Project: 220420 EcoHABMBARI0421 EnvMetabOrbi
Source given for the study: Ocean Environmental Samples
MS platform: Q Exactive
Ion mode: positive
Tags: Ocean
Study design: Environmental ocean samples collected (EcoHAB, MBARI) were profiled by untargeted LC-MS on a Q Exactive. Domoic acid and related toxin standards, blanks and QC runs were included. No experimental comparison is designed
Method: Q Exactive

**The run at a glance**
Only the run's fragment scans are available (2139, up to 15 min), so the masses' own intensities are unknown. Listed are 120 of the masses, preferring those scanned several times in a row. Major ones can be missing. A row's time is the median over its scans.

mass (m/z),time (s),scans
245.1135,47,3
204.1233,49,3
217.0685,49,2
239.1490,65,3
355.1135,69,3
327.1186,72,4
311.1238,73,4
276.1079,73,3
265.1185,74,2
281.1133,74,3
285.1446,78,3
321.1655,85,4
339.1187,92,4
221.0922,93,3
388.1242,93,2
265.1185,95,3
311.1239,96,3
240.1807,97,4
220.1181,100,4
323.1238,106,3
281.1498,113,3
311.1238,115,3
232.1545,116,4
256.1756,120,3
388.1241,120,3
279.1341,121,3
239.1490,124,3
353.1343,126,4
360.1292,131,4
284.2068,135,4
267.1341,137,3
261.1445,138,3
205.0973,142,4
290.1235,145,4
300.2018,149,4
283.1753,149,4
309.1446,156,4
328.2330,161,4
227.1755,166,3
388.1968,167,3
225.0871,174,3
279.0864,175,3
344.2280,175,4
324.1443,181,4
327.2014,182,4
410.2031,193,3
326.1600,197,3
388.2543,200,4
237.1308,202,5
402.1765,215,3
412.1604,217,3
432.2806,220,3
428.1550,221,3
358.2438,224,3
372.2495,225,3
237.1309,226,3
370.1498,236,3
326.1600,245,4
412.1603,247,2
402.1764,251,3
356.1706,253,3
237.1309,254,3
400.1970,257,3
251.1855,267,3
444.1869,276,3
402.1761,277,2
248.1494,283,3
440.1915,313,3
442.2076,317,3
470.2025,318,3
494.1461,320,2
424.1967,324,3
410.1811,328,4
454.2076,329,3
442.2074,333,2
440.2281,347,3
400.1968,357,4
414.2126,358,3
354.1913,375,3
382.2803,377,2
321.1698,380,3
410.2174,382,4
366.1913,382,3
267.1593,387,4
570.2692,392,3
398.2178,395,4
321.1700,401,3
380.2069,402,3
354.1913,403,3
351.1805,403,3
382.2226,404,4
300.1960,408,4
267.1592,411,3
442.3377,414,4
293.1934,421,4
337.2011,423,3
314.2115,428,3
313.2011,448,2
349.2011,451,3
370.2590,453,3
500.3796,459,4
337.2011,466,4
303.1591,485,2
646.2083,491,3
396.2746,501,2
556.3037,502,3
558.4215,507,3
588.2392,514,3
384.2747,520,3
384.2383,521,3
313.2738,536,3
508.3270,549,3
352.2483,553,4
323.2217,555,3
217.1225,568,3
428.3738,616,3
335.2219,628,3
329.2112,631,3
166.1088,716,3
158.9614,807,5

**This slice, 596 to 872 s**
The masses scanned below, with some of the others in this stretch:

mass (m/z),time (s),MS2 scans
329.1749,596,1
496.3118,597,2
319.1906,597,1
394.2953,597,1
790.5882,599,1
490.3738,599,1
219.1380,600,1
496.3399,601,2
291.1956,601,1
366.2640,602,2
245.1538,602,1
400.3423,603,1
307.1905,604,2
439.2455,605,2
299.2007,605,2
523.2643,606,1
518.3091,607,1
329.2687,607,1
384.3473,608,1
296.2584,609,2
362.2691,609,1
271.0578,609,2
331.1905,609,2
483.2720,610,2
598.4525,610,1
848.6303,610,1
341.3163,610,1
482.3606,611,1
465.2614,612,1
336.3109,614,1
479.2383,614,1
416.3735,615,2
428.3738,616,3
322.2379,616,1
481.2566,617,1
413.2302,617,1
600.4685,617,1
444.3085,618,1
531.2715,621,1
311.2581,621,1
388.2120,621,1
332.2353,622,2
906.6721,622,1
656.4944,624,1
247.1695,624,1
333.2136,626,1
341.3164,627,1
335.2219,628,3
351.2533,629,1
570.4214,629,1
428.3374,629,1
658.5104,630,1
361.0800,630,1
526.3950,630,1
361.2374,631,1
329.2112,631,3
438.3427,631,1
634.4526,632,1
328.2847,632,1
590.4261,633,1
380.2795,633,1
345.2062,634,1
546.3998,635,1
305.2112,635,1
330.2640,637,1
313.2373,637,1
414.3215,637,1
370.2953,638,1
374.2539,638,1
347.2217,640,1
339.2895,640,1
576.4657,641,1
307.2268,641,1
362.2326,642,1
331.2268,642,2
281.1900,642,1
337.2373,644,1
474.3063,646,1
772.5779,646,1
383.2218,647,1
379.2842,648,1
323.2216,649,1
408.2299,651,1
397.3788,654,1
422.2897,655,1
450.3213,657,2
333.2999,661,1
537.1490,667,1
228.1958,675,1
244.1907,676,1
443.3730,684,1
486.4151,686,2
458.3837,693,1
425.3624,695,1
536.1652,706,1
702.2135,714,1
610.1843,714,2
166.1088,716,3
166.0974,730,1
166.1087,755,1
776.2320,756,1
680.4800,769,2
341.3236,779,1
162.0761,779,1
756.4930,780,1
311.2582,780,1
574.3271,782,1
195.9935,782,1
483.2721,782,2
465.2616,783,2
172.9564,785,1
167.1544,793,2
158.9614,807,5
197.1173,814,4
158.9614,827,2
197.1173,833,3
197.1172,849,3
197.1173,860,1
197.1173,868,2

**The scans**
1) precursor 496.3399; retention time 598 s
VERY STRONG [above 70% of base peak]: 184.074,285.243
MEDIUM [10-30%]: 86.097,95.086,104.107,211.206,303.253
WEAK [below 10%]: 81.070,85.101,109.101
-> Fragments are those of a lysophosphatidylcholine. Mass fits LPC 16:0, C24H50NO7P, as [M+H]+.

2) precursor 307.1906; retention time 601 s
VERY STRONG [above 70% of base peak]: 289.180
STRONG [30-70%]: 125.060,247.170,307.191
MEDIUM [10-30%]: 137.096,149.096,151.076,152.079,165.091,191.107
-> Assigned ions: 289.180 C18H25O3+, 247.170 C16H23O2+, 191.107 C12H15O2+, 165.091 C10H13O2+, 151.076 C9H11O2+, 125.060 C7H9O2+. Ion formula C18H27O4+; adduct and structure open. Confidence 0.99.

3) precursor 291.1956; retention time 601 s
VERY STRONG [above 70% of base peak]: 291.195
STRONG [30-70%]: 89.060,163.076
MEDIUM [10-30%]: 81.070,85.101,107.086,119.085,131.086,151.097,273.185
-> Ion formula C18H27O3+; adduct and structure open. Confidence 1.00.

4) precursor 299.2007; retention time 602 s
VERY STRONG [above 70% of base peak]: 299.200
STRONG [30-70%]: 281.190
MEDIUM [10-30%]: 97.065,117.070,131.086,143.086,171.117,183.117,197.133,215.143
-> Ion formula C20H27O2+; adduct and structure open. Confidence 1.00.

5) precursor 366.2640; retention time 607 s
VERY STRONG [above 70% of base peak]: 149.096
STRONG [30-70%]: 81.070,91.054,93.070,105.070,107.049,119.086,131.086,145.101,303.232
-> Assigned product ions: 149.096 C10H13O+, 93.070 C7H9+. Likely formula C21H32O4 ([M+NH4]+, ion C21H36NO4+). Confidence 0.97.

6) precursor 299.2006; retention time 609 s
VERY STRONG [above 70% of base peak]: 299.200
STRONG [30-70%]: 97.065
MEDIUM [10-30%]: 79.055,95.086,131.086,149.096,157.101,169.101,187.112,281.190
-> Ion formula C20H27O2+; adduct and structure open. Confidence 1.00.

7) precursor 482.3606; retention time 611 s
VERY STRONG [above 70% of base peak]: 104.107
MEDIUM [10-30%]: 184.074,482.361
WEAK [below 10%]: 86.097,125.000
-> Probably LPC O-16:0, C24H52NO6P, as [M+H]+. Confidence 0.84.

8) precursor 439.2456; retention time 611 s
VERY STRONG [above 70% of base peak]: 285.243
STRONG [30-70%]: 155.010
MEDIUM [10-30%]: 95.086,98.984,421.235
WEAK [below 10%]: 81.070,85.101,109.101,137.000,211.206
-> Ion formula C20H40O8P+; adduct and structure open. Confidence 0.97.

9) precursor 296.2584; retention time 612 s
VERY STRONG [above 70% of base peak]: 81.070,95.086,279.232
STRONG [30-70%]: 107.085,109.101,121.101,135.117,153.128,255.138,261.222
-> Ion formula C18H34NO2+; adduct and structure open. Confidence 1.00.

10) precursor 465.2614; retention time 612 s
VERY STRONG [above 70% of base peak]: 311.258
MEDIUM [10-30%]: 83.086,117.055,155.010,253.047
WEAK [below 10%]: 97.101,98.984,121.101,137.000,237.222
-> Fragments: 311.258 C19H35O3+, 155.010 C3H8O5P+. Best ion formula, uncertain: C22H42O8P+. Confidence 0.81.

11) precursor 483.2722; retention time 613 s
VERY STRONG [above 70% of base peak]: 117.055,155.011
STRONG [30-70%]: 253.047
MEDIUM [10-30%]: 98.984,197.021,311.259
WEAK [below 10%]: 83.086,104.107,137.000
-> Assigned product ions: 311.259 C19H35O3+, 253.047 C8H14O7P+, 155.011 C3H8O5P+, 117.055 C5H9O3+. [M+H]+ of LPG 16:1, C22H43O9P. Confidence 0.96.

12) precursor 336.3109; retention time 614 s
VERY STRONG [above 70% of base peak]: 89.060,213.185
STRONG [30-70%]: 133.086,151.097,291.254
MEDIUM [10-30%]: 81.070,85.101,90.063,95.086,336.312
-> Likely Triethylene Glycol Monododecyl Ether, CCCCCCCCCCCCOCCOCCOCCO or a close isomer (C18H38O4, [M+NH4]+). Confidence 0.86.
Structure candidates for C18H38O4 [M+NH4]+, most likely first: Triethylene Glycol Monododecyl Ether, CCCCCCCCCCCCOCCOCCOCCO (43%); none of these (57%)

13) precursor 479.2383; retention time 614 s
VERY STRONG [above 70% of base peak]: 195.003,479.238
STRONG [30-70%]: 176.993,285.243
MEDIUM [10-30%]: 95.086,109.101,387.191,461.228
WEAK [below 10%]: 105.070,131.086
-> Likely formula C20H41O9P ([M+Na]+, ion C20H41NaO9P+). Confidence 0.98. Class: Glycerophospholipids.

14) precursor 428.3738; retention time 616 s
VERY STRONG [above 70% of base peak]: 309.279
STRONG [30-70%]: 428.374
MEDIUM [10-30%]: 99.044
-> Best ion formula, uncertain: C25H50NO4+. Confidence 0.86.

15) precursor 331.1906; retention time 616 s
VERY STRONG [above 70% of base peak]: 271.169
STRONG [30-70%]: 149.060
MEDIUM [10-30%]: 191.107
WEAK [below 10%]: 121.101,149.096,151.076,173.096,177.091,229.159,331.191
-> Likely formula C20H26O4 ([M+H]+, ion C20H27O4+). Confidence 0.84.

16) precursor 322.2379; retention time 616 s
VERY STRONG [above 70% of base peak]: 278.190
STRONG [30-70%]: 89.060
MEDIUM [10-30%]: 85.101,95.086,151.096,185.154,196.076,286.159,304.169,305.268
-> Best ion formula, uncertain: C19H32NO3+.

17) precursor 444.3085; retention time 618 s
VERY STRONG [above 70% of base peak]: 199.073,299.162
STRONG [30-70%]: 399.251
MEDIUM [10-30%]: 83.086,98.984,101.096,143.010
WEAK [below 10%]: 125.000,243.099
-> Likely formula C20H43O7P ([M+NH4]+, ion C20H47NO7P+). Confidence 0.85.
Structure candidates for C20H43O7P [M+NH4]+, most likely first: CCCCCCOCCOP(=O)(OCCOCCCC)OCCOCCCC (in silico) (10%); none of these (90%)

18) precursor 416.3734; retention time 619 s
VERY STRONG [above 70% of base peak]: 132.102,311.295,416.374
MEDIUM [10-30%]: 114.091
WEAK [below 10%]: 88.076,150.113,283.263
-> Fragment formulas: 311.295 C20H39O2+, 283.263 C18H35O2+, 150.113 C6H16NO3+, 132.102 C6H14NO2+, 114.091 C6H12NO+, 88.076 C4H10NO+. Ion formula C24H50NO4+; adduct and structure open. Confidence 1.00.

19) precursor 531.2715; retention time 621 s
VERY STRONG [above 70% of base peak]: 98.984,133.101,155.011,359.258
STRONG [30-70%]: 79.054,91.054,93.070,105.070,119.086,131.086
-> A weak lead: LPG 20:5, C26H43O9P, [M+H]+. Confidence 0.59.

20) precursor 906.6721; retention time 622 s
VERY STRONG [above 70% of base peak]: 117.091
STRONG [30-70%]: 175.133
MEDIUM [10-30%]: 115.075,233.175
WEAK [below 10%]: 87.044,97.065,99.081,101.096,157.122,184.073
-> Assigned product ions: 175.133 C9H19O3+, 117.091 C6H13O2+, 115.075 C6H11O2+. Likely CC(O)COC(C)COC(C)COC(C)COC(C)COC(C)COC(C)COC(C)COC(C)COC(C)COC(C)COC(C)COC(C)COC(C)COC(C)CO (C45H92O16, [M+NH4]+). Confidence 0.77.
Structure candidates for C45H92O16 [M+NH4]+, most likely first: CC(O)COC(C)COC(C)COC(C)COC(C)COC(C)COC(C)COC(C)COC(C)COC(C)COC(C)COC(C)COC(C)COC(C)COC(C)CO (77%); none of these (23%)

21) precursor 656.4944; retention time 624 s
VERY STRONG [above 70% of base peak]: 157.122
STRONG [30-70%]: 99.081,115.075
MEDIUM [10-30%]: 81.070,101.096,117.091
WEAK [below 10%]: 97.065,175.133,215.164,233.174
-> Peaks explained: 157.122 C9H17O2+, 115.075 C6H11O2+. Likely formula C33H66O11 ([M+NH4]+, ion C33H70NO11+). Confidence 0.87.
Structure candidates for C33H66O11 [M+NH4]+, most likely first: C=CCOCC(C)OCC(C)OCC(C)OCC(C)OCC(C)OCC(C)OCC(C)OCC(C)OCC(C)OCC(C)O (in silico) (15%); C=CCOC(C)COC(C)COC(C)COC(C)COC(C)COC(C)COC(C)COC(C)COC(C)COC(C)CO (in silico) (5%); none of these (80%)

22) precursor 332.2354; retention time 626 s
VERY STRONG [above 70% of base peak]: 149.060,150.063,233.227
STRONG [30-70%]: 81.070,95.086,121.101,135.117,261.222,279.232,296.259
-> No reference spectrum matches. Formula: undetermined. Neutral losses: HCl to 296.259. By mass alone: 135.117 C10H15+, 121.101 C9H13+, 95.086 C7H11+, 81.070 C6H9+.

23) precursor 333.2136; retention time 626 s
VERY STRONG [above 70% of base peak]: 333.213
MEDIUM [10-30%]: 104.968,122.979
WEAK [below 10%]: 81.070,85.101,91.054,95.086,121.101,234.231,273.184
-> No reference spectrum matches. Formula: undetermined. By mass alone: 121.101 C9H13+, 95.086 C7H11+, 91.054 C7H7+, 85.101 C6H13+, 81.070 C6H9+.

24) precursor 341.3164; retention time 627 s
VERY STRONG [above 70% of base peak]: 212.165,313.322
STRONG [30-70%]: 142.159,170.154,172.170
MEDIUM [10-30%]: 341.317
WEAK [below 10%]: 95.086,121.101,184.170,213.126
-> Likely formula C20H40N2O2 ([M+H]+, ion C20H41N2O2+). Confidence 0.97.

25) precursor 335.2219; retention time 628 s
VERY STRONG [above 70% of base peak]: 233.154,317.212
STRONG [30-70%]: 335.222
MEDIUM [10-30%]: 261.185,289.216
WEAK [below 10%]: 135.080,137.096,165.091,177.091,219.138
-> Ion formula C20H31O4+; adduct and structure open. Confidence 1.00.

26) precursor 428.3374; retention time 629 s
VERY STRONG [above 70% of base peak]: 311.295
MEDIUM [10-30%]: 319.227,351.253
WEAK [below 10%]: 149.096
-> Best ion formula, uncertain: C24H46NO5+. Confidence 0.67.

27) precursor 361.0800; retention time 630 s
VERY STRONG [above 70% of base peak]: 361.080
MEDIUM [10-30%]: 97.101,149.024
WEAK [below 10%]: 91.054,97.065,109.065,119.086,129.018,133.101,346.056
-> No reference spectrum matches. Candidate ion formulas, none certain: C13H18N2O8P+ 0.51. The first would be C13H17N2O8P as [M+H]+. By mass alone: 133.101 C10H13+, 109.065 C7H9O+, 97.101 C7H13+, 97.065 C6H9O+, 91.054 C7H7+. Commonly read as 91.054 (benzyl or tropylium), though other structures fit.

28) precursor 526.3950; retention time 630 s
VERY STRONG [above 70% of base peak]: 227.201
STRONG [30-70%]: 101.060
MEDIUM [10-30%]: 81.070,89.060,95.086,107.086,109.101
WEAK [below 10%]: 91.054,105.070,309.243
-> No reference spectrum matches. Candidate ion formulas, none certain: C26H56NO9+ 0.56. The first would be C26H52O9 as [M+NH4]+. By mass alone: 109.101 C8H13+, 101.060 C5H9O2+, 95.086 C7H11+, 89.060 C4H9O2+, 81.070 C6H9+.

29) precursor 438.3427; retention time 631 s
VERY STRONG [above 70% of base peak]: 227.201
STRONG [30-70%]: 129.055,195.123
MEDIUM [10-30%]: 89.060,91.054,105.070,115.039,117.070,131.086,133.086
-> Fragments: 227.201 C14H27O2+, 195.123 C8H19O5+, 129.055 C6H9O3+, 89.060 C4H9O2+. Tentatively CCCCCCCCCCCC(=O)OCCOCCOCCOCCOCCO or a related isomer (C22H44O7, [M+NH4]+). Confidence 0.51.
Structure candidates for C22H44O7 [M+NH4]+, most likely first: CCCCCCCCCCCC(=O)OCCOCCOCCOCCOCCO (35%); none of these (65%)

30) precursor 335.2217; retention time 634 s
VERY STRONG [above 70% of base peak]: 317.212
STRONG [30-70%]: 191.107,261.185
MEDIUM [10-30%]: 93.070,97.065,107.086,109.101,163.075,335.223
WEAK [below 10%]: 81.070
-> Assigned product ions: 317.212 C20H29O3+, 261.185 C17H25O2+, 191.107 C12H15O2+, 163.075 C10H11O2+. Ion formula C20H31O4+; adduct and structure open. Confidence 1.00.

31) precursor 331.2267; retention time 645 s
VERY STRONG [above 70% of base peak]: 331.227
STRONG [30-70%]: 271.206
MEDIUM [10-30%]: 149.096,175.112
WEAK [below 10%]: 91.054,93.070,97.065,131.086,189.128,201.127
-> Peaks explained: 271.206 C19H27O+, 175.112 C12H15O+, 149.096 C10H13O+, 131.086 C10H11+. Likely formula C21H30O3 ([M+H]+, ion C21H31O3+). Confidence 0.90.
Structure candidates for C21H30O3 [M+H]+, most likely first: COC(=O)C1(C)CCCC2(C)C3CC4C(=O)CC3(C=C4C)CCC12 (8%); COC(=O)C1(C)CCCC2(C)C1CCC1=CC(=O)C3(C)CCC12C3 (8%); C=CC1(C)CCC2=C(CCC3C(C)(C(=O)OC)CCCC23C)C1=O (7%); none of these (77%)

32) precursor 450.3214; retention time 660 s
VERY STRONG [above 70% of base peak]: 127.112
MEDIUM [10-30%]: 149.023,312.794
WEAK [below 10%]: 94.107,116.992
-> Fragments: 149.023 C8H5O3+, 127.112 C8H15O+. Ion formula C26H44NO5+; adduct and structure open. Confidence 0.95.

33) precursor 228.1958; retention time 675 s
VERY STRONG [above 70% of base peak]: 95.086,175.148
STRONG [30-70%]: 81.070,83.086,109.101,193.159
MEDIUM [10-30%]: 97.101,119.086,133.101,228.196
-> Ion formula C13H26NO2+; adduct and structure open. Confidence 1.00.

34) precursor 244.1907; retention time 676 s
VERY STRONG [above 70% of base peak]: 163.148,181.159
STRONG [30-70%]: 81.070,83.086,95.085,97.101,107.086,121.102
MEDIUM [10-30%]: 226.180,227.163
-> Ion formula C13H26NO3+; adduct and structure open. Confidence 1.00.

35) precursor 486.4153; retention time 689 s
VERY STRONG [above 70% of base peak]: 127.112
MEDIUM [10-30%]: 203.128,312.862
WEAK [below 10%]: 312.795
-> Ion formula C28H56NO5+; adduct and structure open. Confidence 0.96.

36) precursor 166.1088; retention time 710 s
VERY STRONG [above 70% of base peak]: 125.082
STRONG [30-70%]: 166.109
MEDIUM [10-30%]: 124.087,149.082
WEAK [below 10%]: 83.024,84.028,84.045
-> Ion formula C7H12N5+; adduct and structure open. Confidence 1.00.

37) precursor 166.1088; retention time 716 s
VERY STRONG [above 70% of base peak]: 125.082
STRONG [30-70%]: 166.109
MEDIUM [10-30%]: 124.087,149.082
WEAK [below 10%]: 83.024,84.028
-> Ion formula C7H12N5+; adduct and structure open. Confidence 1.00.

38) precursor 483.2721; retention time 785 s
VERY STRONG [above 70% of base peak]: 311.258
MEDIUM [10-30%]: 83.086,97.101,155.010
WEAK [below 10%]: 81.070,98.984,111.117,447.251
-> Assigned ions: 311.258 C19H35O3+, 155.010 C3H8O5P+. Likely formula C22H43O9P ([M+H]+, ion C22H44O9P+). Confidence 0.99.

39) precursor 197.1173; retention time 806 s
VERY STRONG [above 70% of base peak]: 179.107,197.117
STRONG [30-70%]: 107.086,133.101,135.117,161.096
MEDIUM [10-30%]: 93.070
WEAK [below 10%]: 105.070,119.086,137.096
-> Fragment formulas: 179.107 C11H15O2+, 161.096 C11H13O+, 135.117 C10H15+, 133.101 C10H13+. [M+H]+ of Loliolide (C11H16O3); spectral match. CC1(C)CC(O)CC2(C)OC(=O)C=C12

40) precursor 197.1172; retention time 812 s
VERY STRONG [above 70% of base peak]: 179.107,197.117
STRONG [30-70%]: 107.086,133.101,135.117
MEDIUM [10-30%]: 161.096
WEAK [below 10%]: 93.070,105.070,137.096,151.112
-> [M+H]+ of Loliolide (C11H16O3); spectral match. CC1(C)CC(O)CC2(C)OC(=O)C=C12

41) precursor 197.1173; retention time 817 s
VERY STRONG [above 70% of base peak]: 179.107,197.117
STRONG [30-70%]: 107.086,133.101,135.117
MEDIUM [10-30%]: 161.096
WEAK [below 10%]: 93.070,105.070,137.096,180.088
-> Assigned product ions: 179.107 C11H15O2+, 161.096 C11H13O+, 135.117 C10H15+, 133.101 C10H13+, 107.086 C8H11+, 93.070 C7H9+. Putatively Loliolide (C11H16O3, [M+H]+): OC1CC(C)(C)C2=CC(=O)OC2(C)C1

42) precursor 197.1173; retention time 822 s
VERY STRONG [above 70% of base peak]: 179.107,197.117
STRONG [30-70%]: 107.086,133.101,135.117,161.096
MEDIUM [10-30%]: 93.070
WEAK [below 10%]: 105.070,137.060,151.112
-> Neutral losses: H2O (water) to 179.107. Loliolide, C11H16O3, [M+H]+, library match (level 2). SMILES C12=CC(=O)OC1(C)CC(O)CC2(C)C

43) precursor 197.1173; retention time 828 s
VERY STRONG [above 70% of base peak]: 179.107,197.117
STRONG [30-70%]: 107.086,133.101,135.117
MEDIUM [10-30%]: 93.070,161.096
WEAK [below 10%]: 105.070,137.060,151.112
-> Level 2: Loliolide | C11H16O3 | [M+H]+ | C1(C)(C)CC(O)CC2(C)OC(=O)C=C12

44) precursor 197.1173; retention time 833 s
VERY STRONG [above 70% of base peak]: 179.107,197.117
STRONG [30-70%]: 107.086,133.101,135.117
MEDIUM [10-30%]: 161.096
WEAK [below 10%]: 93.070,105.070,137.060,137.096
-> The precursor loses H2O (water) to 179.107. [M+H]+ of Loliolide (C11H16O3); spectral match. C12(C)CC(O)CC(C)(C)C1=CC(=O)O2

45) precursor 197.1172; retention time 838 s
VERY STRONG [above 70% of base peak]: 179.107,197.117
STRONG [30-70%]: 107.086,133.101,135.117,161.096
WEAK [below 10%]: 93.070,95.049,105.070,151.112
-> Assigned ions: 179.107 C11H15O2+, 161.096 C11H13O+, 135.117 C10H15+, 133.101 C10H13+, 107.086 C8H11+, 105.070 C8H9+. Loliolide, C11H16O3, [M+H]+, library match (level 2). SMILES C1(C)(C)CC(O)CC2(C)OC(=O)C=C12

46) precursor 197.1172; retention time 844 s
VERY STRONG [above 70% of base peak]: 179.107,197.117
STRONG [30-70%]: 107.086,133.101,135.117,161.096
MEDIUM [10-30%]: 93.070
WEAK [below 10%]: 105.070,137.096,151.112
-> Neutral losses: H2O (water) to 179.107. Loliolide, C11H16O3, [M+H]+, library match (level 2). SMILES CC1(C)CC(O)CC2(C)OC(=O)C=C12 No standard was run, so an isomer is possible.

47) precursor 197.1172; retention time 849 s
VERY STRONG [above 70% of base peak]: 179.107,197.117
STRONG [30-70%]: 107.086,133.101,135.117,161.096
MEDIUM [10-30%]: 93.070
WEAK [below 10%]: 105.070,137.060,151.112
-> Peaks explained: 179.107 C11H15O2+, 135.117 C10H15+, 133.101 C10H13+. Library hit: Loliolide; C11H16O3; [M+H]+; CC1(C)CC(O)CC2(C)OC(=O)C=C12.

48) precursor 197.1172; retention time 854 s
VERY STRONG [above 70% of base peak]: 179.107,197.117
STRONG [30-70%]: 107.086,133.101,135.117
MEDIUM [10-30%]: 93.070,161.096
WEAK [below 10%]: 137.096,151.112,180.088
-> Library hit: Loliolide; C11H16O3; [M+H]+; CC1(C)CC(O)CC2(C)OC(=O)C=C12.

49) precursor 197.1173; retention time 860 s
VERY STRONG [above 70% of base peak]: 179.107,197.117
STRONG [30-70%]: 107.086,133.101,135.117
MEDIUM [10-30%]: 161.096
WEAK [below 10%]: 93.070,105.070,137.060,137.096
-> Putatively Loliolide (C11H16O3, [M+H]+): CC1(C)CC(O)CC2(C)OC(=O)C=C12

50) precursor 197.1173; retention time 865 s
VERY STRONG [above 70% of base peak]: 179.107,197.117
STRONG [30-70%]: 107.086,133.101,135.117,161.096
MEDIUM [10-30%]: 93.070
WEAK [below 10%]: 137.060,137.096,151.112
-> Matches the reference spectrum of Loliolide. Formula C11H16O3, ion [M+H]+, structure CC1(C)CC(O)CC2(C)OC(=O)C=C12. Isomers are not excluded.

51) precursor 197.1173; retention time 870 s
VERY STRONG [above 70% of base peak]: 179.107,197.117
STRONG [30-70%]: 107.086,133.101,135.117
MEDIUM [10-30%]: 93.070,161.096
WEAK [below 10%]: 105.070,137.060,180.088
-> Assigned product ions: 179.107 C11H15O2+, 135.117 C10H15+, 133.101 C10H13+. [M+H]+, C11H16O3, CC1(C)CC(O)CC2(C)OC(=O)C=C12, Loliolide [level 2]

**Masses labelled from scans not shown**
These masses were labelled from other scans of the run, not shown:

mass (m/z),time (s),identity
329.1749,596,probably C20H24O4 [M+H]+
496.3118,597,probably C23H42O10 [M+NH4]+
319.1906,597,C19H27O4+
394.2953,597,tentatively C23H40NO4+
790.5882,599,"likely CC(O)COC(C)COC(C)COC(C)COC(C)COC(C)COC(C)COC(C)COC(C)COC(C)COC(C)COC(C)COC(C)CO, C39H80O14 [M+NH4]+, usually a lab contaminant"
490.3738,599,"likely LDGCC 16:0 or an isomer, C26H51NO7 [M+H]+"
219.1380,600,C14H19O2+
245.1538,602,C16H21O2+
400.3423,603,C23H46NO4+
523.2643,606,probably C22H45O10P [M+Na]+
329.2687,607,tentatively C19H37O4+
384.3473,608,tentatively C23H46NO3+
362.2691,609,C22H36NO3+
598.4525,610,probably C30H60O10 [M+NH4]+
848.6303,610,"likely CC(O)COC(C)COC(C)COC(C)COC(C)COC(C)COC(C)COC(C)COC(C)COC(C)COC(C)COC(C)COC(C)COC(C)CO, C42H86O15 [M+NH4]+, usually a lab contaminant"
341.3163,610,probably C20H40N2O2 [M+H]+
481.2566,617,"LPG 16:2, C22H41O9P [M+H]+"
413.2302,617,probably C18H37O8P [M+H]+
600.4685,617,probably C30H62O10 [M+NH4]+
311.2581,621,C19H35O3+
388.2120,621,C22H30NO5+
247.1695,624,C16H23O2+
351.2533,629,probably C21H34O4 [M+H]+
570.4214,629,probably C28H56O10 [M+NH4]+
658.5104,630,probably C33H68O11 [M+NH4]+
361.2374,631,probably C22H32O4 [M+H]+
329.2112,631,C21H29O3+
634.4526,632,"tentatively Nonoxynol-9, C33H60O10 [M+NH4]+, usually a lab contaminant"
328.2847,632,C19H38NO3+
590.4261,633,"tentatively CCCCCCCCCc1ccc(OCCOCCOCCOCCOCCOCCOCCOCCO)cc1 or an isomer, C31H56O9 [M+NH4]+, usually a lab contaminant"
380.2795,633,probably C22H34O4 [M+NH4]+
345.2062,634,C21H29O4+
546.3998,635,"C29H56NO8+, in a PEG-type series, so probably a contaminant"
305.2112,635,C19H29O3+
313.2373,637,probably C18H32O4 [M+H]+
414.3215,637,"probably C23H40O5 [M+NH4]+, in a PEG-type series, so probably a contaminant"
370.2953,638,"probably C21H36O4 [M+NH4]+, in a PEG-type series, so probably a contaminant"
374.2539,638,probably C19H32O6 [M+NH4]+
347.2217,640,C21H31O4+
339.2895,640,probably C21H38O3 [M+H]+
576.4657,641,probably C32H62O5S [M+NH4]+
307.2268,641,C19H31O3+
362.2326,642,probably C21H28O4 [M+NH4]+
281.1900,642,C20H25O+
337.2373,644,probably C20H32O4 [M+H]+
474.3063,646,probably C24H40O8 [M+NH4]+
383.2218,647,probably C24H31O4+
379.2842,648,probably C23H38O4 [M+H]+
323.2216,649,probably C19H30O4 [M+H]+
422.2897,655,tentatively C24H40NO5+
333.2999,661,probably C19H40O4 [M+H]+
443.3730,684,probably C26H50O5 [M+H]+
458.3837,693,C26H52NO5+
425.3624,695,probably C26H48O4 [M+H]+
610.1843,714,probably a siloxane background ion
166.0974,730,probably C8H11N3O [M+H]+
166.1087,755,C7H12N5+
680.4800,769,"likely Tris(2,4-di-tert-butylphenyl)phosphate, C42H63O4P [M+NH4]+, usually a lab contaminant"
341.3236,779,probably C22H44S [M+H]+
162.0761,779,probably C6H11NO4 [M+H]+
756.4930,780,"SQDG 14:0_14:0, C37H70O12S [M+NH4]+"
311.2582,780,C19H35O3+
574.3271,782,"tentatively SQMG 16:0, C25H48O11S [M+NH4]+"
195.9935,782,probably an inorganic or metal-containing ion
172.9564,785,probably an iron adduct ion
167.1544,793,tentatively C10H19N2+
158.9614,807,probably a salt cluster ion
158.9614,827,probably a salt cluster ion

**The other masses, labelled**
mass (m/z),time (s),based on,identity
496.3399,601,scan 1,"LPC 16:0, C24H50NO7P [M+H]+"
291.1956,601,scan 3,C18H27O3+
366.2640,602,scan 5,probably C21H32O4 [M+NH4]+
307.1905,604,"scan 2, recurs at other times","C18H27O4+ (perhaps background, or a peak's tail)"
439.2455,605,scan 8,C20H40O8P+
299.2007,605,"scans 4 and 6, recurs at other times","C20H27O2+ (perhaps background, or a peak's tail)"
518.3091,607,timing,probably [M+NH4]+ of the molecule that gives 523.2643 (C22H45O10P)
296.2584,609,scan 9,C18H34NO2+
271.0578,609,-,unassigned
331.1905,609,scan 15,probably C20H26O4 [M+H]+
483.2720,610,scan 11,"LPG 16:1, C22H43O9P [M+H]+"
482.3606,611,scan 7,"likely LPC O-16:0, C24H52NO6P [M+H]+"
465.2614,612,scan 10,tentatively C22H42O8P+
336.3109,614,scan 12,"likely Triethylene Glycol Monododecyl Ether or an isomer, C18H38O4 [M+NH4]+, usually a lab contaminant"
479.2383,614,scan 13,probably C20H41O9P [M+Na]+
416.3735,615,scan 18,C24H50NO4+
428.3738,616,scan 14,tentatively C25H50NO4+
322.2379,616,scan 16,tentatively C19H32NO3+
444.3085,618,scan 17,probably C20H43O7P [M+NH4]+
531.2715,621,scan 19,"tentatively LPG 20:5, C26H43O9P [M+H]+"
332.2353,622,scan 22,unassigned
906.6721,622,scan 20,"likely CC(O)COC(C)COC(C)COC(C)COC(C)COC(C)COC(C)COC(C)COC(C)COC(C)COC(C)COC(C)COC(C)COC(C)COC(C)CO, C45H92O16 [M+NH4]+, usually a lab contaminant"
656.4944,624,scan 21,probably C33H66O11 [M+NH4]+
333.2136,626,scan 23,unassigned
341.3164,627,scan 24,probably C20H40N2O2 [M+H]+
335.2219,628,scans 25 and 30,C20H31O4+
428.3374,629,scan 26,tentatively C24H46NO5+
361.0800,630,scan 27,unassigned
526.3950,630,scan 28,unassigned
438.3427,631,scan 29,"tentatively CCCCCCCCCCCC(=O)OCCOCCOCCOCCOCCO or an isomer, C22H44O7 [M+NH4]+, usually a lab contaminant"
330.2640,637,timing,probably [M+NH4]+ of the molecule that gives 313.2373 (C18H32O4)
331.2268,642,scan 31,probably C21H30O3 [M+H]+
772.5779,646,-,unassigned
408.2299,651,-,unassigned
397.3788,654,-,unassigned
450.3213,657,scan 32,C26H44NO5+
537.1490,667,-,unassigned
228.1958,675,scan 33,C13H26NO2+
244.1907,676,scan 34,C13H26NO3+
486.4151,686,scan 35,C28H56NO5+
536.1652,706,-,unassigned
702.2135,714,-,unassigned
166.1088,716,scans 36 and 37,C7H12N5+
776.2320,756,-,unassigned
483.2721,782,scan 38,probably C22H43O9P [M+H]+
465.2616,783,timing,probably [M+H-H2O]+ of the molecule that gives 483.2721 (C22H43O9P)
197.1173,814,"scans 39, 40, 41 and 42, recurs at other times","putatively Loliolide, C11H16O3 [M+H]+ (perhaps background, or a peak's tail)"
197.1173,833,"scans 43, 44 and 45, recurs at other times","putatively Loliolide, C11H16O3 [M+H]+ (perhaps background, or a peak's tail)"
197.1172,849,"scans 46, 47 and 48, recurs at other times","putatively Loliolide, C11H16O3 [M+H]+ (perhaps background, or a peak's tail)"
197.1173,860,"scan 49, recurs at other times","putatively Loliolide, C11H16O3 [M+H]+ (perhaps background, or a peak's tail)"
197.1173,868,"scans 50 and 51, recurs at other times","putatively Loliolide, C11H16O3 [M+H]+ (perhaps background, or a peak's tail)"

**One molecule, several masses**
- At 606 s, 2 masses probably come from one molecule, C22H45O10P: 523.2643 [M+Na]+ and 518.3091 [M+NH4]+.
- At 637 s, 2 masses probably come from one molecule, C18H32O4: 313.2373 [M+H]+ and 330.2640 [M+NH4]+.
- At 782 s, 2 masses probably come from one molecule, C22H43O9P: 483.2721 [M+H]+ and 465.2616 [M+H-H2O]+.